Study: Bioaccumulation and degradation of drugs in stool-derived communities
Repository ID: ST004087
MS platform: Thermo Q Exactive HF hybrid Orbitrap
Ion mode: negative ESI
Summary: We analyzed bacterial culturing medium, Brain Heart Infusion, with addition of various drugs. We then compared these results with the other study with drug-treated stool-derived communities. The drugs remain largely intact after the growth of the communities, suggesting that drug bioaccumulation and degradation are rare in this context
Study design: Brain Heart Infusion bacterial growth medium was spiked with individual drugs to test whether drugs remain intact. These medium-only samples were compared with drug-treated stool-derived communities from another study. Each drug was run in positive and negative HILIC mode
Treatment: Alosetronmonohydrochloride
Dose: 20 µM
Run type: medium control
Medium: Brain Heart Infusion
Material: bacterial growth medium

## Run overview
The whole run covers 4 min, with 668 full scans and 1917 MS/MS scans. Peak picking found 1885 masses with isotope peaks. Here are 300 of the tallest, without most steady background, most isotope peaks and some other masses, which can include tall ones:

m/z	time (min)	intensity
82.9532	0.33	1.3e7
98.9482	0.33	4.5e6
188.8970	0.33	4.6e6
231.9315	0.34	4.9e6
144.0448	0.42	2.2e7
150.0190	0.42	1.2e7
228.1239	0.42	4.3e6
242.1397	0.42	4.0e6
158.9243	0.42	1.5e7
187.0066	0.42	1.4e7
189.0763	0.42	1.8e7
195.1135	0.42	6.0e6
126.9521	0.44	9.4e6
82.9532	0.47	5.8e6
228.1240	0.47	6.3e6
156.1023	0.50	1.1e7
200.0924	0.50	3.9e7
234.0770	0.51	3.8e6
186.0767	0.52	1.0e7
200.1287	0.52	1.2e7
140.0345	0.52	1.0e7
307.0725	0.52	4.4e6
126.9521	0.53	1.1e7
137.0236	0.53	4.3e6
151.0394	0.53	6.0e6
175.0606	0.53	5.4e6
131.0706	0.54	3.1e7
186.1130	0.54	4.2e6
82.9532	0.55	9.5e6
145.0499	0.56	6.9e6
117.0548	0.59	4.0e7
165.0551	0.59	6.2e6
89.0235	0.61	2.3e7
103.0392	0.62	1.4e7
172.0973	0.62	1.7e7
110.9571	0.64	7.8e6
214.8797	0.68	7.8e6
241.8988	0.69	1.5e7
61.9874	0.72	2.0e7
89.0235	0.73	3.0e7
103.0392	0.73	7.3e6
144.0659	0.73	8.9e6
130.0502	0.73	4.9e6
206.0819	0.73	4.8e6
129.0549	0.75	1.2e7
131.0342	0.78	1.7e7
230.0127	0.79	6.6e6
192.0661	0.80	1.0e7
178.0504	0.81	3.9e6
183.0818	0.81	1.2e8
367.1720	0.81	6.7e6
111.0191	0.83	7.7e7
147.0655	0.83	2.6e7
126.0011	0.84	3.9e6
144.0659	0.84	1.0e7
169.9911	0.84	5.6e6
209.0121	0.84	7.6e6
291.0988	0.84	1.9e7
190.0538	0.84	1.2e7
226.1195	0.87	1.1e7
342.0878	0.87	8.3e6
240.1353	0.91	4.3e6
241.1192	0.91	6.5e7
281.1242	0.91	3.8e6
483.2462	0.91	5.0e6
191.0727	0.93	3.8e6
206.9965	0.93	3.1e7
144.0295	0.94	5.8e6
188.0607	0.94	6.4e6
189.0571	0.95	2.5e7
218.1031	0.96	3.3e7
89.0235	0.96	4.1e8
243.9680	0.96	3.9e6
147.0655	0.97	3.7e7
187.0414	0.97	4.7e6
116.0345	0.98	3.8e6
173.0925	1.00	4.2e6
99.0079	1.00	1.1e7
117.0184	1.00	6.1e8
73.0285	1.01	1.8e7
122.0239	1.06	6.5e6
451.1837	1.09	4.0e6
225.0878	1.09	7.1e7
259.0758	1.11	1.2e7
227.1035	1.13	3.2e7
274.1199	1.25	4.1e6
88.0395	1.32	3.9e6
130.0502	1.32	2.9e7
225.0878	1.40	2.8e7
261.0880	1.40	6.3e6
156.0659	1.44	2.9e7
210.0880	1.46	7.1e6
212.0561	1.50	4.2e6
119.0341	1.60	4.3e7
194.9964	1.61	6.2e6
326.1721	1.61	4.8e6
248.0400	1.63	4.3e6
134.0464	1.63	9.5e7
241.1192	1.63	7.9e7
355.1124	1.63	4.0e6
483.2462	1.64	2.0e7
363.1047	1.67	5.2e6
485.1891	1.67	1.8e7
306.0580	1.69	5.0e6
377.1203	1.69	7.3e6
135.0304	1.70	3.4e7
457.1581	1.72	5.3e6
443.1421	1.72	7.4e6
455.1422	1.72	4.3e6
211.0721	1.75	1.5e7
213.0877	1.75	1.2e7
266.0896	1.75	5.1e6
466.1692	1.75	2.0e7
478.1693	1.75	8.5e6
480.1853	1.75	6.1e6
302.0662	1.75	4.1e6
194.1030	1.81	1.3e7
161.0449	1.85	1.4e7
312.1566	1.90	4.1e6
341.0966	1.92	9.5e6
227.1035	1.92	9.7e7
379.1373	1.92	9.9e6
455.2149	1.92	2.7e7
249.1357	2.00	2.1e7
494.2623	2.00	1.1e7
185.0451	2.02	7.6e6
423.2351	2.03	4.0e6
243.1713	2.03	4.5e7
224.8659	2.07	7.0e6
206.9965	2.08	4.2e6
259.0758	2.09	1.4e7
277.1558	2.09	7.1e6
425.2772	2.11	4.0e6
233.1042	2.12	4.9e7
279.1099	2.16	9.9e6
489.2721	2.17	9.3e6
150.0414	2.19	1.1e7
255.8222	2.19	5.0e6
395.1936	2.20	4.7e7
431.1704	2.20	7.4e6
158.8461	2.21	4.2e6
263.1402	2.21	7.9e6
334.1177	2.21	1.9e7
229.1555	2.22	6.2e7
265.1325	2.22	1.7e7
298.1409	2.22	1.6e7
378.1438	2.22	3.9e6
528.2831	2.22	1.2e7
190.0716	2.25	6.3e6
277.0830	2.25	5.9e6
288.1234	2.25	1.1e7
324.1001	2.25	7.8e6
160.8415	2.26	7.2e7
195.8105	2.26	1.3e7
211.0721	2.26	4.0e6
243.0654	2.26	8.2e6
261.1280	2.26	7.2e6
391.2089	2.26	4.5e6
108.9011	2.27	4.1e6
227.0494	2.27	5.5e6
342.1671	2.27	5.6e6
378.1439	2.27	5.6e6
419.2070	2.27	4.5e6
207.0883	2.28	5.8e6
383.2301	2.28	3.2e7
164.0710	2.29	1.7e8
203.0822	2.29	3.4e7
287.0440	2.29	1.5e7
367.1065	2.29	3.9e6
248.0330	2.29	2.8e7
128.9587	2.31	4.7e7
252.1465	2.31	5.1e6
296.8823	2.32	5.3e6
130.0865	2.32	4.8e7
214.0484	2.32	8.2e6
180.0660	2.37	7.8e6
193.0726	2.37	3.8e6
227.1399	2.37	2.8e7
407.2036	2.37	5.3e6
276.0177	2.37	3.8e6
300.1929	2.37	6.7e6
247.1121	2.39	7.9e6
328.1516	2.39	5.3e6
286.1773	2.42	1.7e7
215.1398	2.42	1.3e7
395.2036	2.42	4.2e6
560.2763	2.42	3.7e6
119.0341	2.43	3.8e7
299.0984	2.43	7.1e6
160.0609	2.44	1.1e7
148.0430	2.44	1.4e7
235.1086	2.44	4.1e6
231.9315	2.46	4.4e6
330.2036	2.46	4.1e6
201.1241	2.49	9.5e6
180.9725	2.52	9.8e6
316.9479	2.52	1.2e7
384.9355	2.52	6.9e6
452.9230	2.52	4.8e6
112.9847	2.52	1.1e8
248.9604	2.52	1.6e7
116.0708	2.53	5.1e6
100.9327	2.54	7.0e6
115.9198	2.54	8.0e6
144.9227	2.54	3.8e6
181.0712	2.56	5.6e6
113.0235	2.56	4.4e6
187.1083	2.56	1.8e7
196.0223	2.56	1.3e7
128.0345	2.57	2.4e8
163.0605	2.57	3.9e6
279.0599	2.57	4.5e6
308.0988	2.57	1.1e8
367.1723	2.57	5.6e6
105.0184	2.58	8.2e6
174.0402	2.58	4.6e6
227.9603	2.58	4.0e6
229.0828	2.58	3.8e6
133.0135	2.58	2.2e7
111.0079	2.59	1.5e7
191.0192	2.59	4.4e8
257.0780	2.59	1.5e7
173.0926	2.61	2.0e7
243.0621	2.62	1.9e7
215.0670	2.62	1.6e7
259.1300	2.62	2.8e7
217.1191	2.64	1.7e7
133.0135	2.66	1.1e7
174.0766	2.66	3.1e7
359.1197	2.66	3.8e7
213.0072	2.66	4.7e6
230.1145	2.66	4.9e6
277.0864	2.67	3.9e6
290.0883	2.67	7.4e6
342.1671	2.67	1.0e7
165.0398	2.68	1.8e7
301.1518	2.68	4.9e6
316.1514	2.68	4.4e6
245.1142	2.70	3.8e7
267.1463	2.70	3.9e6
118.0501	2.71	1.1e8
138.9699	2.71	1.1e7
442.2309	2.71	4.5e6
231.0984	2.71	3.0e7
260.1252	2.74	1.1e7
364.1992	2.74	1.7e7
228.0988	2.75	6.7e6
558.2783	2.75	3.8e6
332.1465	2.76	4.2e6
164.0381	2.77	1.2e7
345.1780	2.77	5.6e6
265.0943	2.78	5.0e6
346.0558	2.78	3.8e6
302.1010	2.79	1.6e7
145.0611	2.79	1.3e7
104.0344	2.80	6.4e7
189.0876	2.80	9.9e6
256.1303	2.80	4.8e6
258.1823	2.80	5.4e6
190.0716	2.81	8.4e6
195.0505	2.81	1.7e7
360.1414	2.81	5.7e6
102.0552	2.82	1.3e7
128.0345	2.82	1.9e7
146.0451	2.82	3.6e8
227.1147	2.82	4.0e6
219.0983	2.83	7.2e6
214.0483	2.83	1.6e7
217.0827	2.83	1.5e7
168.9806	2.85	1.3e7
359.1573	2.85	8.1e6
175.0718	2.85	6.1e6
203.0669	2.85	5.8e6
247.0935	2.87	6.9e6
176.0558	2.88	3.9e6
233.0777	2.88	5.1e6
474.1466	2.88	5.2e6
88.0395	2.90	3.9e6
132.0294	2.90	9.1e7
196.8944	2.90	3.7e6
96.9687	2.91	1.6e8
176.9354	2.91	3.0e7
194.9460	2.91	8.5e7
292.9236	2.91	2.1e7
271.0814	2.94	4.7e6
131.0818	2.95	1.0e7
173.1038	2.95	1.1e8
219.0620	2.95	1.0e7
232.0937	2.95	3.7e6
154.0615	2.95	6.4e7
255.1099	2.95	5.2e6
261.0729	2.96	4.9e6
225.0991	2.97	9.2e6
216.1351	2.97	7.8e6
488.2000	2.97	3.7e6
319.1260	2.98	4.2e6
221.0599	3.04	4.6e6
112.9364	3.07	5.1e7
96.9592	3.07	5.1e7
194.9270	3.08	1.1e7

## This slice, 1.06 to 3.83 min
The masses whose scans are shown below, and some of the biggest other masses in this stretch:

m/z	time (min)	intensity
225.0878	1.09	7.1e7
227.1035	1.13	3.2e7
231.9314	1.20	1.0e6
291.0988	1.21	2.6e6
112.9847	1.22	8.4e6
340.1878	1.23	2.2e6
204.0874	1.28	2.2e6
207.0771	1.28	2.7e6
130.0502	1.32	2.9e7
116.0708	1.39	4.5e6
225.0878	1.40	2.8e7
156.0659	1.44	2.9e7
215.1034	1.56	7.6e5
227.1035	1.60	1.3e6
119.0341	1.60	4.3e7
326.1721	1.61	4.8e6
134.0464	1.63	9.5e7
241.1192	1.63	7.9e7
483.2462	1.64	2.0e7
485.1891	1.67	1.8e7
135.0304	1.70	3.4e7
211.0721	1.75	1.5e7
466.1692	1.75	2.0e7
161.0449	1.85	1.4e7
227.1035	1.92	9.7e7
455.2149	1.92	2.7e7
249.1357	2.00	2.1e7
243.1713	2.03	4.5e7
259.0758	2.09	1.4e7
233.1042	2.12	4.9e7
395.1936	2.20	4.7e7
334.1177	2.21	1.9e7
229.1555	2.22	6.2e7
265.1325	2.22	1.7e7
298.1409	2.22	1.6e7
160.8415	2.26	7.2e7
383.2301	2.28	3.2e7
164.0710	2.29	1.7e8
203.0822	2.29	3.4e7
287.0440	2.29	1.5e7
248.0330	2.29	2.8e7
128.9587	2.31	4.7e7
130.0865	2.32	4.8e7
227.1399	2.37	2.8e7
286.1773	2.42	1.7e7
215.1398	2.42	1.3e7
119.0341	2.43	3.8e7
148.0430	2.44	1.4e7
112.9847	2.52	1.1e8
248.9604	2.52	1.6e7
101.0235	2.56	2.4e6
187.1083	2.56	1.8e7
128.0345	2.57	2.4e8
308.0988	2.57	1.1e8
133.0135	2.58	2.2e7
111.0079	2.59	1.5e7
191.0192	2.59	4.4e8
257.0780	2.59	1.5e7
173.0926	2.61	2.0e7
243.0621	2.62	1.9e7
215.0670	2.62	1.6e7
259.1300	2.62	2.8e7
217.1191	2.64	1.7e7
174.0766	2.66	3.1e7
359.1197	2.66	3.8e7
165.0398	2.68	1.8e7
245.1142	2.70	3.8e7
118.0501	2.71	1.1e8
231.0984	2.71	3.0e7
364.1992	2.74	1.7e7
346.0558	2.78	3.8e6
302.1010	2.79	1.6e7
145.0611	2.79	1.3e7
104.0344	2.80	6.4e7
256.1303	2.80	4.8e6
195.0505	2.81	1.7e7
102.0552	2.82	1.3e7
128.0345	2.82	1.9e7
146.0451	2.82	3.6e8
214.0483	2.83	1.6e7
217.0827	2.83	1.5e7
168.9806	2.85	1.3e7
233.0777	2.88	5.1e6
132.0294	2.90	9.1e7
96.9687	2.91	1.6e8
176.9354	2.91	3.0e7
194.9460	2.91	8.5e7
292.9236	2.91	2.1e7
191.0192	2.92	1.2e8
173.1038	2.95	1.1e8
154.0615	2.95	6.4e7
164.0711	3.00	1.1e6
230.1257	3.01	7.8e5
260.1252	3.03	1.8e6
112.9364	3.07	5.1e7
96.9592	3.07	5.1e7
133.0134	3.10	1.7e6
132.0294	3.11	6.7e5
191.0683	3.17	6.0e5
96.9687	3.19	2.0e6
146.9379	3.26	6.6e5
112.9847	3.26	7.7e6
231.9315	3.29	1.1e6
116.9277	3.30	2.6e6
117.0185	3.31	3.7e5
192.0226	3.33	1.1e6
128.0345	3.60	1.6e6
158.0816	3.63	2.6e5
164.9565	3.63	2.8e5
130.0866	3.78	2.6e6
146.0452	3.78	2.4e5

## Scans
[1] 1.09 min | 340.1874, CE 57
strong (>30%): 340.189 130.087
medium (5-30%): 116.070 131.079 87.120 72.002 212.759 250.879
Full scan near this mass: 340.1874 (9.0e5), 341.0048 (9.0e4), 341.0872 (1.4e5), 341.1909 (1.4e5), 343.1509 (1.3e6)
The ion is C16H26N3O5-. A better scan would help confirm this.

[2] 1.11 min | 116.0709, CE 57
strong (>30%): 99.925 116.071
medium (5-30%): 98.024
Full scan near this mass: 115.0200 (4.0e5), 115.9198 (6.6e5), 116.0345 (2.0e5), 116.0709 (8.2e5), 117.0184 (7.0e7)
The ion is C5H10NO2-. Possibly formed in the source. The spectrum may be mixed.

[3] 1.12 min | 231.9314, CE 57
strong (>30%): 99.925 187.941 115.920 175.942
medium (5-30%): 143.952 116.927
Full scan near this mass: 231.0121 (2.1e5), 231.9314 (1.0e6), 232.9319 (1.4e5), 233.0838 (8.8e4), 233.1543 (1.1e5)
Likely inorganic or metal-containing ion.

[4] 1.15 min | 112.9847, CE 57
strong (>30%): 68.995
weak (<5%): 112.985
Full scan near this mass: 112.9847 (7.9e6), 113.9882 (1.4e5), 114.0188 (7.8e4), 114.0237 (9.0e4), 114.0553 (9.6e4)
Likely Trifluoroacetic acid, O=C(O)C(F)(F)F (C2HF3O2, [M-H]-). Likely class: Carboxylic acids and derivatives. A better scan would help confirm this.
Peaks: 68.995 = CF3- (CO2 lost) | 112.985 = C2F3O2- precursor
Ranked candidates for C2HF3O2 [M-H]-: Trifluoroacetic acid, O=C(O)C(F)(F)F, p=76% | not listed, p=24%

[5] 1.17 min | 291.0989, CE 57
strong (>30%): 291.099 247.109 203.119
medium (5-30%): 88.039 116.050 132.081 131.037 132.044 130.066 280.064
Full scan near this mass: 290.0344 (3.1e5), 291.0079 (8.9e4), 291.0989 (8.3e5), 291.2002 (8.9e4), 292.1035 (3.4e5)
Losses from the precursor: CO2 to 247.109.

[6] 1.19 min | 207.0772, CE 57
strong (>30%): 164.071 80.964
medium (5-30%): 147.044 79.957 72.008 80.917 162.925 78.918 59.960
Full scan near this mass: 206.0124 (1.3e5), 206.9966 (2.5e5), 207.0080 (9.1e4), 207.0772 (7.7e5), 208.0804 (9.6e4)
Likely N-carbamoylphenylalanine, NC(=O)NC(Cc1ccccc1)C(=O)O (C10H12N2O3, [M-H]-). Likely class: Carboxylic acids and derivatives.
Peaks: 72.008 = C2H2NO2- (C8H9NO lost) | 147.044 = C9H7O2- (piece *C(Cc1ccccc1)C(=O)O) | 164.071 = C9H10NO2- (HNCO lost)
Ranked candidates for C10H12N2O3 [M-H]-: N-carbamoylphenylalanine, NC(=O)NC(Cc1ccccc1)C(=O)O, p=77% | not listed, p=23%

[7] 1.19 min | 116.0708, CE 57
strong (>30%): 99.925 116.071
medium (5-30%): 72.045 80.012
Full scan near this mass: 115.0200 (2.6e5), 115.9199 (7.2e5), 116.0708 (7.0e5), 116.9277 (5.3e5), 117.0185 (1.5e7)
The ion is C5H10NO2-. A better scan would help confirm this. The spectrum may be mixed.

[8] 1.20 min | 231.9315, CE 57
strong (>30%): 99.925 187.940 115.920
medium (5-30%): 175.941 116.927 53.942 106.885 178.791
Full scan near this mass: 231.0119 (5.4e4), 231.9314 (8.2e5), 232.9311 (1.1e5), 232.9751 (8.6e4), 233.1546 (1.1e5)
Likely inorganic or metal-containing ion.

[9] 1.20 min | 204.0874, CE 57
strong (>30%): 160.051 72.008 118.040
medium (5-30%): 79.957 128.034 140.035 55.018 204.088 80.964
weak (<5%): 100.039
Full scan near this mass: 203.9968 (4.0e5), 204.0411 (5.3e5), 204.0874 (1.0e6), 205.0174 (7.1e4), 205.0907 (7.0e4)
The ion is C8H14NO5-. Some main peaks are unassigned, so the spectrum may be mixed.

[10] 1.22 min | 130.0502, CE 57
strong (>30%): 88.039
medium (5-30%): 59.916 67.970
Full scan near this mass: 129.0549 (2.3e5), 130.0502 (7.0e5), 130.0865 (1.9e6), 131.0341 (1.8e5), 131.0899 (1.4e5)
C5H8NO3-; most likely C5H9NO3 as [M-H]-. No structure assigned. The spectrum may be mixed.
Peaks: 88.039 = C3H6NO2- (C2H2O lost)
Ranked candidates for C5H9NO3 [M-H]-: N-acetylalanine, CC(=O)NC(C)C(=O)O, p=41% | 2-(1-hydroxyethenylamino)propanoic acid, C=C(O)NC(C)C(=O)O, p=16% | N-Acetyl-beta-alanine, CC(=O)NCCC(=O)O, p=10% | not listed, p=33%

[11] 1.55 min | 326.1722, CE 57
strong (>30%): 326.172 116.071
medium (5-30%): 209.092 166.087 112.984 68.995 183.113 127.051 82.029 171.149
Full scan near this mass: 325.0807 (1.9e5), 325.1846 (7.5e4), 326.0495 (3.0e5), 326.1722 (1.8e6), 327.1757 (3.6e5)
The ion is C15H24N3O5-.
Peaks: 82.029 = C4H4NO- | 116.071 = C5H10NO2- | 127.051 = C5H7N2O2- (C10H17NO3 lost) | 166.087 = C9H12NO2- (C6H12N2O3 lost) | 171.149 = C9H19N2O- (C6H5NO4 lost) | 183.113 = C9H15N2O2- (C6H9NO3 lost) | 209.092 = C10H13N2O3- (C5H11NO2 lost) | 326.172 = C15H24N3O5- precursor

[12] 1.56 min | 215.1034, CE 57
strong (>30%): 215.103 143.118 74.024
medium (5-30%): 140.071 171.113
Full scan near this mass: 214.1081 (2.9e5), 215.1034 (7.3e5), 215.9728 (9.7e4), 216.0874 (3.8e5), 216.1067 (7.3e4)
The ion is C9H15N2O4-. Likely class: Carboxylic acids and derivatives.
Peaks: 74.024 = C2H4NO2- (C7H11NO2 lost) | 140.071 = C7H10NO2- (C2H5NO2 lost) | 143.118 = C7H15N2O- (C2O3 lost) | 171.113 = C8H15N2O2- (CO2 lost) | 215.103 = C9H15N2O4- precursor

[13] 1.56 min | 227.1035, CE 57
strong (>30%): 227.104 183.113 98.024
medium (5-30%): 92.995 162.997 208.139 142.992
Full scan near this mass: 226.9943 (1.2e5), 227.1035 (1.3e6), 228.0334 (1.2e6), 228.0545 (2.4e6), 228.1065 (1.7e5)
C10H15N2O4-; most likely C10H16N2O4 as [M-H]-. No structure assigned.
Peaks: 98.024 = C4H4NO2- (C6H11NO2 lost) | 183.113 = C9H15N2O2- (CO2 lost) | 227.104 = C10H15N2O4- precursor
Ranked candidates for C10H16N2O4 [M-H]-: CC(C)CC1NC(=O)C(CC(=O)O)NC1=O, p=7% | 2-(5-butan-2-yl-3,6-dioxopiperazin-2-yl)acetic acid, CCC(C)C1NC(=O)C(CC(=O)O)NC1=O (in silico), p=4% | not listed, p=89%

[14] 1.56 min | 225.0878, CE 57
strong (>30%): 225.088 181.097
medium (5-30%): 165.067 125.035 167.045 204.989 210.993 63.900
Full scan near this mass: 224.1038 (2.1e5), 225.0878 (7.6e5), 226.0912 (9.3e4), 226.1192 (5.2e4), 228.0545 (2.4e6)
The ion is C10H13N2O4-.
Peaks: 125.035 = C5H5N2O2- (C5H8O2 lost) | 165.067 = C8H9N2O2- (C2H4O2 lost) | 167.045 = C7H7N2O3- (C3H6O lost) | 181.097 = C9H13N2O2- (CO2 lost) | 225.088 = C10H13N2O4- precursor

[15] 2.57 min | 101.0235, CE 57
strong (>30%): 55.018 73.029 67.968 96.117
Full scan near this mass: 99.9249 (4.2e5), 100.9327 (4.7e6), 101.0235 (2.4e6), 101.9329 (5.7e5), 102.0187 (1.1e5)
The ion is C4H5O3-. Possibly formed in the source.
Peaks: 55.018 = C3H3O- (CH2O2 lost) | 73.029 = C3H5O2- (CO lost)

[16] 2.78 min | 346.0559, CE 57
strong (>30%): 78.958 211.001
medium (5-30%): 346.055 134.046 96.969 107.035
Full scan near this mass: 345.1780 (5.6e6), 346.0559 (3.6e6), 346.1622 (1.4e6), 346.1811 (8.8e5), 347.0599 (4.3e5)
The ion is C10H13N5O7P-. Likely class: Purine nucleotides.
Peaks: 78.958 = O3P- | 96.969 = H2O4P- | 346.055 = C10H13N5O7P- precursor

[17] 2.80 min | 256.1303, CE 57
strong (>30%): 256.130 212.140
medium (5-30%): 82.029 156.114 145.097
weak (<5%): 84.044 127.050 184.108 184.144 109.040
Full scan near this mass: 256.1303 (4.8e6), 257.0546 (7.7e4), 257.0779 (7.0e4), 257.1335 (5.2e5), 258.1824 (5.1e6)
The ion is C11H18N3O4-.
Peaks: 82.029 = C4H4NO- (C7H14N2O3 lost) | 84.044 = C4H6NO- (C7H12N2O3 lost) | 109.040 = C5H5N2O- (C6H13NO3 lost) | 127.050 = C5H7N2O2- (C6H11NO2 lost) | 145.097 = C6H13N2O2- (C5H5NO2 lost) | 156.114 = C7H14N3O- (C4H4O3 lost) | 184.108 = C8H14N3O2- (C3H4O2 lost) | 184.144 = C9H18N3O- (C2O3 lost) | 212.140 = C10H18N3O2- (CO2 lost) | 256.130 = C11H18N3O4- precursor

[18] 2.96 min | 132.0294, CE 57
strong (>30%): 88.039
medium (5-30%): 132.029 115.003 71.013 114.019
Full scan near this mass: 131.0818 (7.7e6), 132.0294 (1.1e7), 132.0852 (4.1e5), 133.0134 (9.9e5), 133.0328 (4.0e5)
The ion is C4H6NO4-. Likely class: Carboxylic acids and derivatives. Possibly formed in the source.
Peaks: 71.013 = C3H3O2- (CH3NO2 lost) | 88.039 = C3H6NO2- (CO2 lost) | 114.019 = C4H4NO3- (H2O lost) | 115.003 = C4H3O4- (NH3 lost) | 132.029 = C4H6NO4- precursor

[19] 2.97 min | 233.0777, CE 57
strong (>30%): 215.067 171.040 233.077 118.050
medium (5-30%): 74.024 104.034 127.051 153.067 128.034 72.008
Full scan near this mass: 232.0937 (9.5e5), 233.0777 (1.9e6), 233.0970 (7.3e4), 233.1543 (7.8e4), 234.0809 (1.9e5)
C8H13N2O6-; most likely C8H14N2O6 as [M-H]-. No structure assigned. Likely class: Carboxylic acids and derivatives.
Peaks: 72.008 = C2H2NO2- (C6H11NO4 lost) | 74.024 = C2H4NO2- (C6H9NO4 lost) | 104.034 = C3H6NO3- (C5H7NO3 lost) | 118.050 = C4H8NO3- (C4H5NO3 lost) | 127.051 = C5H7N2O2- (C3H6O4 lost) | 128.034 = C5H6NO3- (C3H7NO3 lost) | 153.067 = C7H9N2O2- (CH4O4 lost) | 171.040 = C6H7N2O4- (C2H6O2 lost) | 215.067 = C8H11N2O5- (H2O lost) | 233.077 = C8H13N2O6- precursor
Ranked candidates for C8H14N2O6 [M-H]-: aspartylthreonine, CC(O)C(NC(=O)C(N)CC(=O)O)C(=O)O, p=35% | H-glu-ser-oh, NC(CCC(=O)O)C(=O)NC(CO)C(=O)O, p=4% | beta-aspartyl-threonine, CC(O)C(NC(=O)CC(N)C(=O)O)C(=O)O, p=3% | not listed, p=58%

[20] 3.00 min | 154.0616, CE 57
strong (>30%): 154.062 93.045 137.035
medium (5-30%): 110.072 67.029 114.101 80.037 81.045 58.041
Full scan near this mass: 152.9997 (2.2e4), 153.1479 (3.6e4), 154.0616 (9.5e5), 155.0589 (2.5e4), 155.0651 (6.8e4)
histidine, C6H9N3O2, [M-H]-, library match (level 2). SMILES NC(Cc1cnc[nH]1)C(=O)O.
Peaks: 81.045 = C4H5N2- (piece *Cc1cnc[nH]1) | 93.045 = C5H5N2- (CH3NO2 lost) | 110.072 = C5H8N3- (CO2 lost) | 137.035 = C6H5N2O2- (NH3 lost) | 154.062 = C6H8N3O2- precursor

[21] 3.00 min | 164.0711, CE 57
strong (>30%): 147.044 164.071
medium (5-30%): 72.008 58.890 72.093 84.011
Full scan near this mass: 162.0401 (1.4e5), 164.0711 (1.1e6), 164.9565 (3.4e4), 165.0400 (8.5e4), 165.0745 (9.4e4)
C9H10NO2-; most likely C9H11NO2 as [M-H]-. No structure assigned.
Peaks: 72.008 = C2H2NO2- (C7H8 lost) | 147.044 = C9H7O2- (NH3 lost) | 164.071 = C9H10NO2- precursor

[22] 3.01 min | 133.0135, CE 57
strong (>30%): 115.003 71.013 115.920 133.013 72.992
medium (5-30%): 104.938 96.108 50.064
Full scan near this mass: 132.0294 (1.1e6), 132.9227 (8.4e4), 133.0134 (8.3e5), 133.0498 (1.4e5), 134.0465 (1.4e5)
The ion is C4H5O5-.
Peaks: 71.013 = C3H3O2- (CH2O3 lost) | 72.992 = C2HO3- (C2H4O2 lost) | 115.003 = C4H3O4- (H2O lost) | 133.013 = C4H5O5- precursor

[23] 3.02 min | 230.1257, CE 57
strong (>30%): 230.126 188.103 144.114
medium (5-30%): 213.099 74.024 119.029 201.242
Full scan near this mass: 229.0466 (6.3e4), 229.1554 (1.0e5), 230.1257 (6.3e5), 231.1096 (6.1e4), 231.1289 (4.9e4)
The ion is C8H16N5O3-.
Peaks: 74.024 = C2H4NO2- (C6H12N4O lost) | 144.114 = C6H14N3O- (C2H2N2O2 lost) | 188.103 = C7H14N3O3- (CH2N2 lost) | 213.099 = C8H13N4O3- (NH3 lost) | 230.126 = C8H16N5O3- precursor

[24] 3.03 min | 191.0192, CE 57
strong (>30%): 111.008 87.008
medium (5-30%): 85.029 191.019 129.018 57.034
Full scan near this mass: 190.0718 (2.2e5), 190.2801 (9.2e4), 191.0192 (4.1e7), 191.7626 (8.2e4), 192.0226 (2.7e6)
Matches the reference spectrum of Citric acid. Formula C6H8O7, ion [M-H]-, structure O=C(O)CC(O)(CC(=O)O)C(=O)O.
Peaks: 57.034 = C3H5O- (C3H2O6 lost) | 85.029 = C4H5O2- (C2H2O5 lost) | 87.008 = C3H3O3- (C3H4O4 lost) | 111.008 = C5H3O3- (CH4O4 lost) | 129.018 = C5H5O4- (CH2O3 lost) | 191.019 = C6H7O7- precursor

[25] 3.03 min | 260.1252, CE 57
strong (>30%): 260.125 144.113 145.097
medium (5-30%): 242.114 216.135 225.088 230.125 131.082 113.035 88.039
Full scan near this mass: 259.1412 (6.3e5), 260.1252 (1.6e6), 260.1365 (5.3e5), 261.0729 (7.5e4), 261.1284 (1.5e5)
C10H18N3O5-; most likely C10H19N3O5 as [M-H]-. No structure assigned. Likely class: Carboxylic acids and derivatives.
Peaks: 88.039 = C3H6NO2- (C7H12N2O3 lost) | 113.035 = C4H5N2O2- (C6H13NO3 lost) | 131.082 = C5H11N2O2- (C5H7NO3 lost) | 144.113 = C6H14N3O- (C4H4O4 lost) | 145.097 = C6H13N2O2- (C4H5NO3 lost) | 216.135 = C9H18N3O3- (CO2 lost) | 225.088 = C10H13N2O4- (H2O + NH3 lost) | 242.114 = C10H16N3O4- (H2O lost) | 260.125 = C10H18N3O5- precursor

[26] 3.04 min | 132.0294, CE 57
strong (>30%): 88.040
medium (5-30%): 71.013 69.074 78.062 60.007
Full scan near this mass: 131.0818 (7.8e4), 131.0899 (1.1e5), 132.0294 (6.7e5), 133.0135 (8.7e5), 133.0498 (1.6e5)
The ion is C4H6NO4-. Possibly formed in the source.
Peaks: 71.013 = C3H3O2- (CH3NO2 lost) | 88.040 = C3H6NO2- (CO2 lost)

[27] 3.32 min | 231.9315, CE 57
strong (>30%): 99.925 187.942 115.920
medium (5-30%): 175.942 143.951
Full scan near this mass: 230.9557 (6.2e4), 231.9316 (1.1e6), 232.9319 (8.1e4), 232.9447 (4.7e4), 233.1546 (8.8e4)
Likely inorganic or metal-containing ion.

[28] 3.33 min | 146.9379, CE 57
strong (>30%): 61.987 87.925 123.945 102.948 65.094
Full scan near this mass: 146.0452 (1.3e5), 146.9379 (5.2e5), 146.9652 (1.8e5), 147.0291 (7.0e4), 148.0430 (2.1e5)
Likely inorganic or metal-containing ion.

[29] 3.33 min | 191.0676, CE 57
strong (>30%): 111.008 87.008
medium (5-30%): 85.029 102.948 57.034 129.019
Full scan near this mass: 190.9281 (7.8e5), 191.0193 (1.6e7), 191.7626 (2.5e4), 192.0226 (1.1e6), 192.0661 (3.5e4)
Tentative composition C6H11N2O5-. The spectrum may be mixed.
Peaks: 57.034 = C3H5O- (C3H6N2O4 lost) | 85.029 = C4H5O2- (C2H6N2O3 lost) | 87.008 = C3H3O3- (C3H8N2O2 lost) | 111.008 = C5H3O3- | 129.019 = C5H5O4- (CH6N2O lost)

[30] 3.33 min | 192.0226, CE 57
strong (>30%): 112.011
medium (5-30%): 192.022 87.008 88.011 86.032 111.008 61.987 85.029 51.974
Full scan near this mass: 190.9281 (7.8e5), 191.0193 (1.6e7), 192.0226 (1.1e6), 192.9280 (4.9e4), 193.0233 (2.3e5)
Tentative composition C6H7O7-. The selected precursor is its M+1 isotope peak.

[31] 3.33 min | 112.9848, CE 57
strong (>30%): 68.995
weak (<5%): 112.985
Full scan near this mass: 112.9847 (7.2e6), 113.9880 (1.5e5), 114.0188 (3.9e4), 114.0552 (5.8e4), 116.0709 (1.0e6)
Likely Trifluoroacetic acid, O=C(O)C(F)(F)F (C2HF3O2, [M-H]-). Likely class: Carboxylic acids and derivatives. A better scan would help confirm this.
Peaks: 68.995 = CF3- (CO2 lost) | 112.985 = C2F3O2- precursor
Ranked candidates for C2HF3O2 [M-H]-: Trifluoroacetic acid, O=C(O)C(F)(F)F, p=77% | not listed, p=23%

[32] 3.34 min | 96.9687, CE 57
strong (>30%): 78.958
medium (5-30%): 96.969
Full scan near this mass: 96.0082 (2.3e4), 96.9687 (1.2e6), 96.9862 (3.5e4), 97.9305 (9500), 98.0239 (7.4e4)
Tentative composition CH2ClO3-. A better scan would help confirm this.
Peaks: 78.958 = CClO2- (H2O lost) | 96.969 = CH2ClO3- precursor

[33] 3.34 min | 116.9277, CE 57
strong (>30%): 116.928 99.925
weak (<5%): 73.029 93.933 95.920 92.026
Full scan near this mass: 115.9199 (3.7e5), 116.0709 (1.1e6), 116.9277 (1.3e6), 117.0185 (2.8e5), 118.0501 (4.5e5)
Likely inorganic or metal-containing ion.

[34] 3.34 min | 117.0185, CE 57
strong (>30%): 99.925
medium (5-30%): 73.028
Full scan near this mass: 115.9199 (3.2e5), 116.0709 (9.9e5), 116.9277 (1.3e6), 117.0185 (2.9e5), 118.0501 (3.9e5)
Tentative composition C4H5O4-. The spectrum may be mixed.

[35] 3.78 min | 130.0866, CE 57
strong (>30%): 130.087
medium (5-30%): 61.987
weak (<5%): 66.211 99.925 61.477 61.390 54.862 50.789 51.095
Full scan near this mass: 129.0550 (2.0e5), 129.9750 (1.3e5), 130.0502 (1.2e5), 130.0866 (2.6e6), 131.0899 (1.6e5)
Tentative composition C6H12NO2-. A better scan would help confirm this.

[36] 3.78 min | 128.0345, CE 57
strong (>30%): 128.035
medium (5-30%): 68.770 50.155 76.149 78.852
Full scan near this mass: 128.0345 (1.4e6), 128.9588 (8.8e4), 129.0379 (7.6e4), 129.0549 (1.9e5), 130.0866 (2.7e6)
Tentative composition C5H6NO3-. A better scan would help confirm this.

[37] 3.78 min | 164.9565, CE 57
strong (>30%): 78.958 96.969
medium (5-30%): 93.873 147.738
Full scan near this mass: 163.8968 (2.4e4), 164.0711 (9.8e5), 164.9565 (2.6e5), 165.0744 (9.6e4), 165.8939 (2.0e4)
Tentative composition C2H3ClNaO5-. This ion alone may not settle the call.
Peaks: 78.958 = CClO2- (CH3NaO3 lost) | 96.969 = CH2ClO3- (CHNaO2 lost)

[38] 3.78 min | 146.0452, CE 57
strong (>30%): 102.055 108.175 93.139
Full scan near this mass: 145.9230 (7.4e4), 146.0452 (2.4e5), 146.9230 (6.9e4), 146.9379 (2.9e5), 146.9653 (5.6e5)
Likely glutamic acid, NC(CCC(=O)O)C(=O)O (C5H9NO4, [M-H]-). A better scan would help confirm this.
Peaks: 102.055 = C4H8NO2- (CO2 lost)
Ranked candidates for C5H9NO4 [M-H]-: glutamic acid, NC(CCC(=O)O)C(=O)O, p=84% | not listed, p=16%

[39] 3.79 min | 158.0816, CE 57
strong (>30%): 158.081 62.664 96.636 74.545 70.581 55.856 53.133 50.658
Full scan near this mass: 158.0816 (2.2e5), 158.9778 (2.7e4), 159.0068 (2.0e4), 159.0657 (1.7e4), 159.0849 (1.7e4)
Tentative composition C7H12NO3-. A better scan would help confirm this. Some main peaks are unassigned, so the spectrum may be mixed.

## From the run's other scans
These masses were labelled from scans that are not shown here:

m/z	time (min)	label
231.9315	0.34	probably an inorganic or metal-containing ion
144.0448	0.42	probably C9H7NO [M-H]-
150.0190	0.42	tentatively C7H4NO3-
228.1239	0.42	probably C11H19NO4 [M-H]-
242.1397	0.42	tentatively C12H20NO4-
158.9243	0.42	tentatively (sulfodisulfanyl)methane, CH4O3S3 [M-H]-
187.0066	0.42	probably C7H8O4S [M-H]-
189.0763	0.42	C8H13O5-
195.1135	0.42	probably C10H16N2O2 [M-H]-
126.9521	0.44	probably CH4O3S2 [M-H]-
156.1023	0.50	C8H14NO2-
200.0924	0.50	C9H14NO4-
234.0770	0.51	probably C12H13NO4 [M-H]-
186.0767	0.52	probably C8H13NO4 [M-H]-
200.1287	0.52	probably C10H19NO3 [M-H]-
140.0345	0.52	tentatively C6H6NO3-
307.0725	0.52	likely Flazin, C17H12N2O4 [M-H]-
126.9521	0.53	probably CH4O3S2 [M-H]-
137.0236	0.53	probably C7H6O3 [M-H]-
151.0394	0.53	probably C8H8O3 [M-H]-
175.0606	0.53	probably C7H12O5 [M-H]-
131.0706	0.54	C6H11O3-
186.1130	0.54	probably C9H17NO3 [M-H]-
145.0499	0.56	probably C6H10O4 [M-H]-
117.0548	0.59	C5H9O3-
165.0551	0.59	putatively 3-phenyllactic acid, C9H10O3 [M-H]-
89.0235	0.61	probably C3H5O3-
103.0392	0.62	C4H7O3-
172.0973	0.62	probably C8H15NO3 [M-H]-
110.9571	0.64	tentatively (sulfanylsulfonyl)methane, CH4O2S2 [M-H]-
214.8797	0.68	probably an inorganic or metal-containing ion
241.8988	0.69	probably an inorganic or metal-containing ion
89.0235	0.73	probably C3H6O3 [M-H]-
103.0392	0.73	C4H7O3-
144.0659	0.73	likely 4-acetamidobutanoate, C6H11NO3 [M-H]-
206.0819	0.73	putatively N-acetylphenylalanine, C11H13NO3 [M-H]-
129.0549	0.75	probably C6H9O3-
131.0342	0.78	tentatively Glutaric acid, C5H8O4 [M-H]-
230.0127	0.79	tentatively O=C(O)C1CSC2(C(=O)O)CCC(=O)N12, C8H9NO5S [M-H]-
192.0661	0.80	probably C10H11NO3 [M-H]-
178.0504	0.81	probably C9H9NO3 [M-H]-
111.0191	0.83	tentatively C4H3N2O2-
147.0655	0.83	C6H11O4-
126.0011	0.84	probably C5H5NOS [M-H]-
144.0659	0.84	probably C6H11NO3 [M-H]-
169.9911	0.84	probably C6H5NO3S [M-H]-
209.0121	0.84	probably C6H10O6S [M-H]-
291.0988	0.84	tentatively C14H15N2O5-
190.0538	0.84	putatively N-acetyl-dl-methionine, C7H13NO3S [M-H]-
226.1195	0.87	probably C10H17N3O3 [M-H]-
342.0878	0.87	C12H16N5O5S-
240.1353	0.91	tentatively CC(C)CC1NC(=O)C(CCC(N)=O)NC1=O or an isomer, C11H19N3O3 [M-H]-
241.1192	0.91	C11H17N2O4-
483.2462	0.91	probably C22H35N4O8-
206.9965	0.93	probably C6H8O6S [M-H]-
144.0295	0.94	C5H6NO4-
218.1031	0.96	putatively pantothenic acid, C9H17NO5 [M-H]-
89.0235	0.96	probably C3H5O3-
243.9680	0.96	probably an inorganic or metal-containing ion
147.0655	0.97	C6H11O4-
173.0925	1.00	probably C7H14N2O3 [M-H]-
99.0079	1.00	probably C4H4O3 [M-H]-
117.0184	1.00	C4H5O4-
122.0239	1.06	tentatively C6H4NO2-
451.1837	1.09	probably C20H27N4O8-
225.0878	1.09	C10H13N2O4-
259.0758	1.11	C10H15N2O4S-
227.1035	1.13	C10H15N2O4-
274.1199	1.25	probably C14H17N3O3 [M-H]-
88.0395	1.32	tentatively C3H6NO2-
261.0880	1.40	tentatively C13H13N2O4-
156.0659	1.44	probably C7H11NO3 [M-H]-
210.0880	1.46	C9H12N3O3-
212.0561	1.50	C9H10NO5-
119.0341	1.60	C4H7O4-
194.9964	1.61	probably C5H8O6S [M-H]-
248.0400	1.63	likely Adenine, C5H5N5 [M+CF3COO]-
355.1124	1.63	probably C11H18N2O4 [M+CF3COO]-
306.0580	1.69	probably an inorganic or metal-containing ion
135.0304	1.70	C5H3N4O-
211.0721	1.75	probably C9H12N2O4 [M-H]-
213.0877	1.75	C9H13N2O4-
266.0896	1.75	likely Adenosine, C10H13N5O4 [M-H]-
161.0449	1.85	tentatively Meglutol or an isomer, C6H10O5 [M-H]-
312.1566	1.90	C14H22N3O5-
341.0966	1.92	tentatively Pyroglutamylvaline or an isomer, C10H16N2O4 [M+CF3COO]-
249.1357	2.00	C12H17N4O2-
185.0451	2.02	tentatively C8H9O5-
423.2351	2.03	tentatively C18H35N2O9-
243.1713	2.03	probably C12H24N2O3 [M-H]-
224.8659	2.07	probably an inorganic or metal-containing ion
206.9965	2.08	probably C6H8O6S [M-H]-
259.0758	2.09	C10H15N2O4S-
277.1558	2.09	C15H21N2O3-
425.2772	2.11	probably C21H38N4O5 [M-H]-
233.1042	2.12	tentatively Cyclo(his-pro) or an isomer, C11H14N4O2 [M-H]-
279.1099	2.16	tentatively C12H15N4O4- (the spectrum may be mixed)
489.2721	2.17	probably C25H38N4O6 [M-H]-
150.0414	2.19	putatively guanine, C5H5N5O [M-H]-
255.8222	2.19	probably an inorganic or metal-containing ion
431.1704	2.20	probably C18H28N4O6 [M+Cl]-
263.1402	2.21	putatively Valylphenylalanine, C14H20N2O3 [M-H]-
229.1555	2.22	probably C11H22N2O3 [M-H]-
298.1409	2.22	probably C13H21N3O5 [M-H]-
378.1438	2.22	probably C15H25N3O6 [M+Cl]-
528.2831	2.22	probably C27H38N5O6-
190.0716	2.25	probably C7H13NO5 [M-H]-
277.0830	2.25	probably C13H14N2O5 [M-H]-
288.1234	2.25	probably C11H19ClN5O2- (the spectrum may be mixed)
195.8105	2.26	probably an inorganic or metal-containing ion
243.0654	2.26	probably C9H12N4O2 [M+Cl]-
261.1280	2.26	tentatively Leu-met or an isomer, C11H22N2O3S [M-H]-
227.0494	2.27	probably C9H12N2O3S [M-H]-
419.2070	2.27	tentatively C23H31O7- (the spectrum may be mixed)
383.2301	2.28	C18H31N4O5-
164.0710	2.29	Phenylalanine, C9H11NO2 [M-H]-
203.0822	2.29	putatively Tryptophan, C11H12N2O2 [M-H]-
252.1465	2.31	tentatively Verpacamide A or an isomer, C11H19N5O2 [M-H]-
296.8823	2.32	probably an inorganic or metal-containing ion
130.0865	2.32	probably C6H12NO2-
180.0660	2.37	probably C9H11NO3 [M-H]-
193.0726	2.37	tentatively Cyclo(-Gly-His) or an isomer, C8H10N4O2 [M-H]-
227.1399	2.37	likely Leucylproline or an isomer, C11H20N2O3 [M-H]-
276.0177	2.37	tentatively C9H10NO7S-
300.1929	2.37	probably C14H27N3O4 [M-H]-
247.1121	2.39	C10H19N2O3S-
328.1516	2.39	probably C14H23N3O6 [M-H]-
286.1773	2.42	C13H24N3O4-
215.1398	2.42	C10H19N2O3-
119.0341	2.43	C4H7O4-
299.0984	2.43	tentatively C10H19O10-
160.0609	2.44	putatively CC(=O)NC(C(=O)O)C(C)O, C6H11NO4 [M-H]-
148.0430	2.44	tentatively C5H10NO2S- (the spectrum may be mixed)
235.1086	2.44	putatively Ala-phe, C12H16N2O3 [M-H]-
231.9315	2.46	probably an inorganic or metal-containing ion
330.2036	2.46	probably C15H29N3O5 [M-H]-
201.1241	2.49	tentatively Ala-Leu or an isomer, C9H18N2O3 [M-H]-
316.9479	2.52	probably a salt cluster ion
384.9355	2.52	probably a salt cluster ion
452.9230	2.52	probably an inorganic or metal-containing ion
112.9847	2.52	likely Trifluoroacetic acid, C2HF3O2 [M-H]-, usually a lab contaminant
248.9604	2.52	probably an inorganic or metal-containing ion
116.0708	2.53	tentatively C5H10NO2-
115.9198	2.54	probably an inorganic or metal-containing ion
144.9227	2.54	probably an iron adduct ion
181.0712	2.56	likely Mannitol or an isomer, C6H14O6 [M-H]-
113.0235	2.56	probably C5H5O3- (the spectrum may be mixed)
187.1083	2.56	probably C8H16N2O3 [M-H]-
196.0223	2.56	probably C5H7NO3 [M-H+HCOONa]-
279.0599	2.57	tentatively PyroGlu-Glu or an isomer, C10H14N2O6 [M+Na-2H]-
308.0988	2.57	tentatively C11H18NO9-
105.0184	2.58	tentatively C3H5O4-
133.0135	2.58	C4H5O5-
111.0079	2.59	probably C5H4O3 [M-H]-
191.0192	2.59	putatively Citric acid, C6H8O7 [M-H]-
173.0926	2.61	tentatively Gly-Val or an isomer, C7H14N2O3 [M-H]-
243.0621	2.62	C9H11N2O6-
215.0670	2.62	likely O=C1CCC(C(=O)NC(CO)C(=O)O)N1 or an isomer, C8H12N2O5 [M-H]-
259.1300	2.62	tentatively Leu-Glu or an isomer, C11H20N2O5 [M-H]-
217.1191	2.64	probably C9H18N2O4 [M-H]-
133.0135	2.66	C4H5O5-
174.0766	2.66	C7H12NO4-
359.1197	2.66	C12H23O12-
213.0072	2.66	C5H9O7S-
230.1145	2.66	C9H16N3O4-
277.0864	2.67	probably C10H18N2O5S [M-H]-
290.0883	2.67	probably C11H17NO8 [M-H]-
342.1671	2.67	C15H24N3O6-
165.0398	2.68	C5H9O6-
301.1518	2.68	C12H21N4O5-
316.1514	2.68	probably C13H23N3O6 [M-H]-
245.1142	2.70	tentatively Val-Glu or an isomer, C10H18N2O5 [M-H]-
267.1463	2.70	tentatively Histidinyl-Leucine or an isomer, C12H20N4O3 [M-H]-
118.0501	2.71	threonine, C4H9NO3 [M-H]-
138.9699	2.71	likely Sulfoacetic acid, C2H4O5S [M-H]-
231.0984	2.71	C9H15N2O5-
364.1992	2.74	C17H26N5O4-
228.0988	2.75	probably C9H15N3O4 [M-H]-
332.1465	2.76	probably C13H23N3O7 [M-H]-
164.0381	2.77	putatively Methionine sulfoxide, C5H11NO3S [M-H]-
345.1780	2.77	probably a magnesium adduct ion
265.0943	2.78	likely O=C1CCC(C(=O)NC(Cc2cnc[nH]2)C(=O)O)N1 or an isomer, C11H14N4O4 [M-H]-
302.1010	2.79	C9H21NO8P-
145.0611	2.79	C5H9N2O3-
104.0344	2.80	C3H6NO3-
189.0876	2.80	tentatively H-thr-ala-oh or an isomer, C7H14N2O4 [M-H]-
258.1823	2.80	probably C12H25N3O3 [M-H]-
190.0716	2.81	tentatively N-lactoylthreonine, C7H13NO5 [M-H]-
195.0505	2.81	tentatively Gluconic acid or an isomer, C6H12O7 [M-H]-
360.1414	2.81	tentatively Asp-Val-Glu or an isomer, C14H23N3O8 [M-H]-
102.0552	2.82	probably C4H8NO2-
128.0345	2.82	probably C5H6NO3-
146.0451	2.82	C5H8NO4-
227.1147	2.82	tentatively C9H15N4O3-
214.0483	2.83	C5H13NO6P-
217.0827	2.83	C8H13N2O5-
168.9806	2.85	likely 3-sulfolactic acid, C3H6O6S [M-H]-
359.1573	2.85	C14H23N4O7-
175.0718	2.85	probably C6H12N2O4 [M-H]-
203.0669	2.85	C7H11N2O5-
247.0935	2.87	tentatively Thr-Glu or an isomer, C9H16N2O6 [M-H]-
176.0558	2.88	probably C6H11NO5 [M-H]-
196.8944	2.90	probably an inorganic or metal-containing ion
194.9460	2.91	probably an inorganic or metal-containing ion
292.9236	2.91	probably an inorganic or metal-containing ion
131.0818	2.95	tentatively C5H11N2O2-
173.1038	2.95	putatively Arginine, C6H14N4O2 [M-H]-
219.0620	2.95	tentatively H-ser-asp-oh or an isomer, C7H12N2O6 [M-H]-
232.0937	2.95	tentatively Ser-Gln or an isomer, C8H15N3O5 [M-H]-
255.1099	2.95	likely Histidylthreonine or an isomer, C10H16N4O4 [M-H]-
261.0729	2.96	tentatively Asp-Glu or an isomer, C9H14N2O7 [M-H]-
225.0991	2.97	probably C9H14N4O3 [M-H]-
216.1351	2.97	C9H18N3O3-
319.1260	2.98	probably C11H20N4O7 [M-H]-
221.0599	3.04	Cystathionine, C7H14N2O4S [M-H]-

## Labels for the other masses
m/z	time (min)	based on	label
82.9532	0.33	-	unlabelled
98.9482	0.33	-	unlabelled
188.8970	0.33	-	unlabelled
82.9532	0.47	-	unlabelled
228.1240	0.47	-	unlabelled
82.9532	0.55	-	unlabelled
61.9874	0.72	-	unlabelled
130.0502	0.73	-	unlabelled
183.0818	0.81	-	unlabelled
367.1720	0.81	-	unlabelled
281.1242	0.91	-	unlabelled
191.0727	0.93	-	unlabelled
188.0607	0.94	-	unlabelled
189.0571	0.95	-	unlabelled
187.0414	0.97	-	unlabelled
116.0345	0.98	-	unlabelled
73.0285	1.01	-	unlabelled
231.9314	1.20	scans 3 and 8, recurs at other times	probably an inorganic or metal-containing ion (perhaps background, or a peak's tail)
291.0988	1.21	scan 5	unlabelled
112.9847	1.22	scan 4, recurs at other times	likely Trifluoroacetic acid, C2HF3O2 [M-H]-, usually a lab contaminant (perhaps background, or a peak's tail)
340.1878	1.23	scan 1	probably C16H26N3O5-
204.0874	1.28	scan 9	probably C8H14NO5- (the spectrum may be mixed)
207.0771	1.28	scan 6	likely N-carbamoylphenylalanine, C10H12N2O3 [M-H]-
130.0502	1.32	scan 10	probably C5H9NO3 [M-H]- (the spectrum may be mixed)
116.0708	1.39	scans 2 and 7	probably C5H10NO2- (the spectrum may be mixed)
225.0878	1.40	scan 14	C10H13N2O4-
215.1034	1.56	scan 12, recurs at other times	C9H15N2O4- (perhaps background, or a peak's tail)
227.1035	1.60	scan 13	probably C10H16N2O4 [M-H]-
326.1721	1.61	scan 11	C15H24N3O5-
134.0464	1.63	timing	probably [M-H]- of the molecule that gives 248.0400 (likely Adenine)
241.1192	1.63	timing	probably [M-H]- of the molecule that gives 355.1124 (C11H18N2O4)
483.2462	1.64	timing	probably [2M-H]- of the molecule that gives 355.1124 (C11H18N2O4)
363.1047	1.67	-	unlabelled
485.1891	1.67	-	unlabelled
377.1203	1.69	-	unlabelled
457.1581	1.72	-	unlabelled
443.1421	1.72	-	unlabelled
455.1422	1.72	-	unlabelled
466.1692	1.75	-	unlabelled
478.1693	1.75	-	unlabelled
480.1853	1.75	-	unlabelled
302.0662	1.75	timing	probably [M+Cl]- of the molecule that gives 266.0896 (likely Adenosine)
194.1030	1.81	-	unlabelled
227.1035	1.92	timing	probably [M-H]- of the molecule that gives 341.0966 (tentatively Pyroglutamylvaline or an isomer)
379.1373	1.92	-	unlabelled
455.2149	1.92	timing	probably [2M-H]- of the molecule that gives 341.0966 (tentatively Pyroglutamylvaline or an isomer)
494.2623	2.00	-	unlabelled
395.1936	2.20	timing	probably [M-H]- of the molecule that gives 431.1704 (C18H28N4O6)
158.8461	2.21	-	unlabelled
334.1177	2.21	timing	probably [M+Cl]- of the molecule that gives 298.1409 (C13H21N3O5)
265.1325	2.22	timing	probably [M+Cl]- of the molecule that gives 229.1555 (C11H22N2O3)
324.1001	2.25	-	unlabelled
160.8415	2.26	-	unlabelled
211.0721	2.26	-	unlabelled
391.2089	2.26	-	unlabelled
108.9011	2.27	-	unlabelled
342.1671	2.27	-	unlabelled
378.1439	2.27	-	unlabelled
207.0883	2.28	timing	probably [M-H]- of the molecule that gives 243.0654 (C9H12N4O2)
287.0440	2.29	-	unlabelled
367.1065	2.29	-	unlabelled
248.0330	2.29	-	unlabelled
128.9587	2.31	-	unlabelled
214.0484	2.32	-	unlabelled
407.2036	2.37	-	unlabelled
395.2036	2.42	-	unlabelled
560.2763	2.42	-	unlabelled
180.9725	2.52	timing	probably [M-H+HCOONa]- of the molecule that gives 112.9847 (likely Trifluoroacetic acid), usually a lab contaminant
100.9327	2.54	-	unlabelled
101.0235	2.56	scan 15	probably C4H5O3-
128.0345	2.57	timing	probably [M-H]- of the molecule that gives 196.0223 (C5H7NO3)
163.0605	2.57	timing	probably [M-H-H2O]- of the molecule that gives 181.0712 (likely Mannitol or an isomer)
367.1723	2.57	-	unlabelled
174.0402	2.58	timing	probably [M+HCOO]- of the molecule that gives 196.0223 (C5H7NO3)
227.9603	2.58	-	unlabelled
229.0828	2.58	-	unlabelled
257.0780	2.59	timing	probably [M-H]- of the molecule that gives 279.0599 (tentatively PyroGlu-Glu or an isomer)
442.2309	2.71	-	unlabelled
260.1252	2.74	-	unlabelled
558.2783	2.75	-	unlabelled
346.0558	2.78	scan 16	C10H13N5O7P-
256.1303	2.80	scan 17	C11H18N3O4-
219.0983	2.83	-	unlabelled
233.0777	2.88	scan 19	probably C8H14N2O6 [M-H]-
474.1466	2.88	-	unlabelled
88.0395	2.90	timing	probably an in-source fragment of the molecule that gives 132.0294 (C4H6NO4-)
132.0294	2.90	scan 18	C4H6NO4-
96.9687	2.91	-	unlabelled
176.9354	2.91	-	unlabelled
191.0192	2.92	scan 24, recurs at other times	putatively Citric acid, C6H8O7 [M-H]- (perhaps background, or a peak's tail)
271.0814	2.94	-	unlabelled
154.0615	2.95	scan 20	putatively histidine, C6H9N3O2 [M-H]-
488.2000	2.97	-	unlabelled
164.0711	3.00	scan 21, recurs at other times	probably C9H11NO2 [M-H]- (perhaps background, or a peak's tail)
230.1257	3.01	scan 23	C8H16N5O3-
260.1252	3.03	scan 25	probably C10H19N3O5 [M-H]-
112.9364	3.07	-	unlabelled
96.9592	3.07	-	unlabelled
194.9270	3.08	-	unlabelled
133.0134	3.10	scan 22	C4H5O5-
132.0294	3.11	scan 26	C4H6NO4-
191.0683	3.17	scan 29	tentatively C6H11N2O5- (the spectrum may be mixed)
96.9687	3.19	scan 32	tentatively CH2ClO3-
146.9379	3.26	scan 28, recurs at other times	probably an inorganic or metal-containing ion (perhaps background, or a peak's tail)
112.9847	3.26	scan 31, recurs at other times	likely Trifluoroacetic acid, C2HF3O2 [M-H]-, usually a lab contaminant (perhaps background, or a peak's tail)
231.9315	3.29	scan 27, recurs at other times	probably an inorganic or metal-containing ion (perhaps background, or a peak's tail)
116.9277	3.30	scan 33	probably an inorganic or metal-containing ion
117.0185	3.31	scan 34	tentatively C4H5O4- (the spectrum may be mixed)
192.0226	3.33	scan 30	perhaps an isotope peak of C6H7O7-
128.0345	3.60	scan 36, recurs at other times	tentatively C5H6NO3- (perhaps background, or a peak's tail)
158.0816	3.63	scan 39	tentatively C7H12NO3- (the spectrum may be mixed)
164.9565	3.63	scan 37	tentatively C2H3ClNaO5-
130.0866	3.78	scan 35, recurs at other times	tentatively C6H12NO2- (perhaps background, or a peak's tail)
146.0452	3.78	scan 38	likely glutamic acid, C5H9NO4 [M-H]-

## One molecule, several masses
- At 1.63 min, 2 masses probably come from one molecule, likely Adenine (C5H5N5): 248.0400 [M+CF3COO]- and 134.0464 [M-H]-.
- At 1.63 min, 3 masses probably come from one molecule, C11H18N2O4: 355.1124 [M+CF3COO]-, 241.1192 [M-H]- and 483.2462 [2M-H]-.
- At 1.75 min, 2 masses probably come from one molecule, likely Adenosine (C10H13N5O4): 266.0896 [M-H]- and 302.0662 [M+Cl]-.
- At 1.92 min, 3 masses probably come from one molecule, tentatively Pyroglutamylvaline or an isomer (C10H16N2O4): 341.0966 [M+CF3COO]-, 227.1035 [M-H]- and 455.2149 [2M-H]-.
- At 2.20 min, 2 masses probably come from one molecule, C18H28N4O6: 431.1704 [M+Cl]- and 395.1936 [M-H]-.
- At 2.22 min, 2 masses probably come from one molecule, C11H22N2O3: 229.1555 [M-H]- and 265.1325 [M+Cl]-.
- At 2.22 min, 2 masses probably come from one molecule, C13H21N3O5: 298.1409 [M-H]- and 334.1177 [M+Cl]-.
- At 2.26 min, 2 masses probably come from one molecule, C9H12N4O2: 243.0654 [M+Cl]- and 207.0883 [M-H]-.
- At 2.52 min, 2 masses probably come from one molecule, likely Trifluoroacetic acid (C2HF3O2), usually a lab contaminant: 112.9847 [M-H]- and 180.9725 [M-H+HCOONa]-.
- At 2.56 min, 2 masses probably come from one molecule, likely Mannitol or an isomer (C6H14O6): 181.0712 [M-H]- and 163.0605 [M-H-H2O]-.
- At 2.56 min, 3 masses probably come from one molecule, C5H7NO3: 196.0223 [M-H+HCOONa]-, 128.0345 [M-H]- and 174.0402 [M+HCOO]-.
- At 2.57 min, 2 masses probably come from one molecule, tentatively PyroGlu-Glu or an isomer (C10H14N2O6): 279.0599 [M+Na-2H]- and 257.0780 [M-H]-.